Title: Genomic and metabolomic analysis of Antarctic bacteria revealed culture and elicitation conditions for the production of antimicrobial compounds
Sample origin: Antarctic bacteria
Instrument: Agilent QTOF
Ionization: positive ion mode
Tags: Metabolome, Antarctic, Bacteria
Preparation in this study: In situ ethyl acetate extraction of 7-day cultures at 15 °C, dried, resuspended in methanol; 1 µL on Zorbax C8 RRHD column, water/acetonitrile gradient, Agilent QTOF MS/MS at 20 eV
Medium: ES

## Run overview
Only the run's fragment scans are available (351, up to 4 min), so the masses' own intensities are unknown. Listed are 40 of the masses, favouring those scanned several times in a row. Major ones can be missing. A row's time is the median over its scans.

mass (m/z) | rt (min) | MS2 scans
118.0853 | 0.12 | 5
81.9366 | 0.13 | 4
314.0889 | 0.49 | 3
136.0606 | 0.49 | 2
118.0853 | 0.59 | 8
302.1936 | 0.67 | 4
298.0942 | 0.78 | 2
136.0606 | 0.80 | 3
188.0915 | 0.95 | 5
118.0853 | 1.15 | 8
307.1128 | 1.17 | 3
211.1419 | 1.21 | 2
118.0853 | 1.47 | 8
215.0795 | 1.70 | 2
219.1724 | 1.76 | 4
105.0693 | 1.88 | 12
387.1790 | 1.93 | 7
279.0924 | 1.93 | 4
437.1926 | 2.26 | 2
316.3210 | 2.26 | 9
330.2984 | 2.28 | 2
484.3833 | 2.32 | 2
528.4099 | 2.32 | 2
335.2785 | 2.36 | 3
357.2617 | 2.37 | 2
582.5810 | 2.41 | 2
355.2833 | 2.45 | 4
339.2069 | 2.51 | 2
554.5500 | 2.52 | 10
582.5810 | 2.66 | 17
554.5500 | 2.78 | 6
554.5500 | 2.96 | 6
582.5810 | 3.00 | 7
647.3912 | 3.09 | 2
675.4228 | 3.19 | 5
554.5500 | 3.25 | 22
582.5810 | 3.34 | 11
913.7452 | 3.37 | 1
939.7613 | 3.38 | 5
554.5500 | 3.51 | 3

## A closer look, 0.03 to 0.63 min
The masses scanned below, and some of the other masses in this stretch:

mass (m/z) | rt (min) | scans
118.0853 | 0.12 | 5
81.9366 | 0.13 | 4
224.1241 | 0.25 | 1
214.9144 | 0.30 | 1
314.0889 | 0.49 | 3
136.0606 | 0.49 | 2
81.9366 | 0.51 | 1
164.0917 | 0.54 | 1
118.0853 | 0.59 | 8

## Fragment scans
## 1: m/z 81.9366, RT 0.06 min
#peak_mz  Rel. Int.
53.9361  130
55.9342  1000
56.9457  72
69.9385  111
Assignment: Likely inorganic or metal-containing ion.

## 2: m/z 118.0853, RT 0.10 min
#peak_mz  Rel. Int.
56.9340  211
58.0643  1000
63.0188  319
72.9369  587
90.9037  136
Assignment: Ion formula C5H12NO2+; adduct and structure open. A better scan would help confirm this. Much of the strong signal is not assigned to this ion.

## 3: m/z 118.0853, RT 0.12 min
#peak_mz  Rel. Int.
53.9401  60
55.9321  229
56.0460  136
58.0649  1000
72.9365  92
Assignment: Ion formula C5H12NO2+; adduct and structure open. A better scan would help confirm this.
Fragment ions: 58.0649 = C3H8N+ (C2H4O2 lost)

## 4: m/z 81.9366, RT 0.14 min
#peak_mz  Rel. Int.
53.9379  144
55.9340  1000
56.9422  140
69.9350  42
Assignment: Likely inorganic or metal-containing ion.

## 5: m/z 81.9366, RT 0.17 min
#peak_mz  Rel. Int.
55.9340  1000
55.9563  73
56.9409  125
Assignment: Likely inorganic or metal-containing ion.

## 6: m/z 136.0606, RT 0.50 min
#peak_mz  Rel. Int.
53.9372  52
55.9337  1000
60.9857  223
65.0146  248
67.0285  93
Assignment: Ion formula probably C5H6N5+. Much of the strong signal is not assigned to this ion.

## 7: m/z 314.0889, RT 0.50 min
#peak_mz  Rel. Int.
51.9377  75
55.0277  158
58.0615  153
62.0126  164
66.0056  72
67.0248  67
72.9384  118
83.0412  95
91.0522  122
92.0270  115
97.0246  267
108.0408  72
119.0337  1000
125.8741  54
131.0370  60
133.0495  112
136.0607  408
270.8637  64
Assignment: Ion formula probably C11H16N5O4S+. A better scan would help confirm this.
Structure candidates for C11H15N5O4S [M+H]+, most likely first: COC1C(OS)C(CO)OC1n1cnc2c(N)ncnc21: 0.15; CSC1(n2cnc3c(N)ncnc32)OC(CO)C(O)C1O: 0.07; Nc1ncnc2c1ncn2C1OC(CO)C(O)C1OCS: 0.06; COC1C(COS)OC(n2cnc3c(N)ncnc32)C1O: 0.03; CC1(O)C(O)C(CO)OC1(S)n1cnc2c(N)ncnc21: 0.03; something else: 0.66
Fragment ions: 55.0277 = C2H3N2+

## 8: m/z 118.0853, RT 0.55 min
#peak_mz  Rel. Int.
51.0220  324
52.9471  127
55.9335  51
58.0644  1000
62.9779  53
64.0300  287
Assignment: Ion formula probably C5H12NO2+.
Fragment ions: 51.0220 = C4H3+; 58.0644 = C3H8N+ (C2H4O2 lost)

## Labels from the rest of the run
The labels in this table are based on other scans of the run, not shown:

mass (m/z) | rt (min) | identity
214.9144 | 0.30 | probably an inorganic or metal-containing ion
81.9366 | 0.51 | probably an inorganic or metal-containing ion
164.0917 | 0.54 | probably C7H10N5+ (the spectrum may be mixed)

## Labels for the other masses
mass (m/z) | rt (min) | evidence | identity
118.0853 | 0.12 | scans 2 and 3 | probably C5H12NO2+ (the spectrum may be mixed)
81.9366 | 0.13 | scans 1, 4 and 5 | probably an inorganic or metal-containing ion
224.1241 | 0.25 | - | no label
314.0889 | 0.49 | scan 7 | tentatively C11H16N5O4S+
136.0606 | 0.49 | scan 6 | tentatively C5H6N5+ (the spectrum may be mixed)
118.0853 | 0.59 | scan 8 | tentatively C5H12NO2+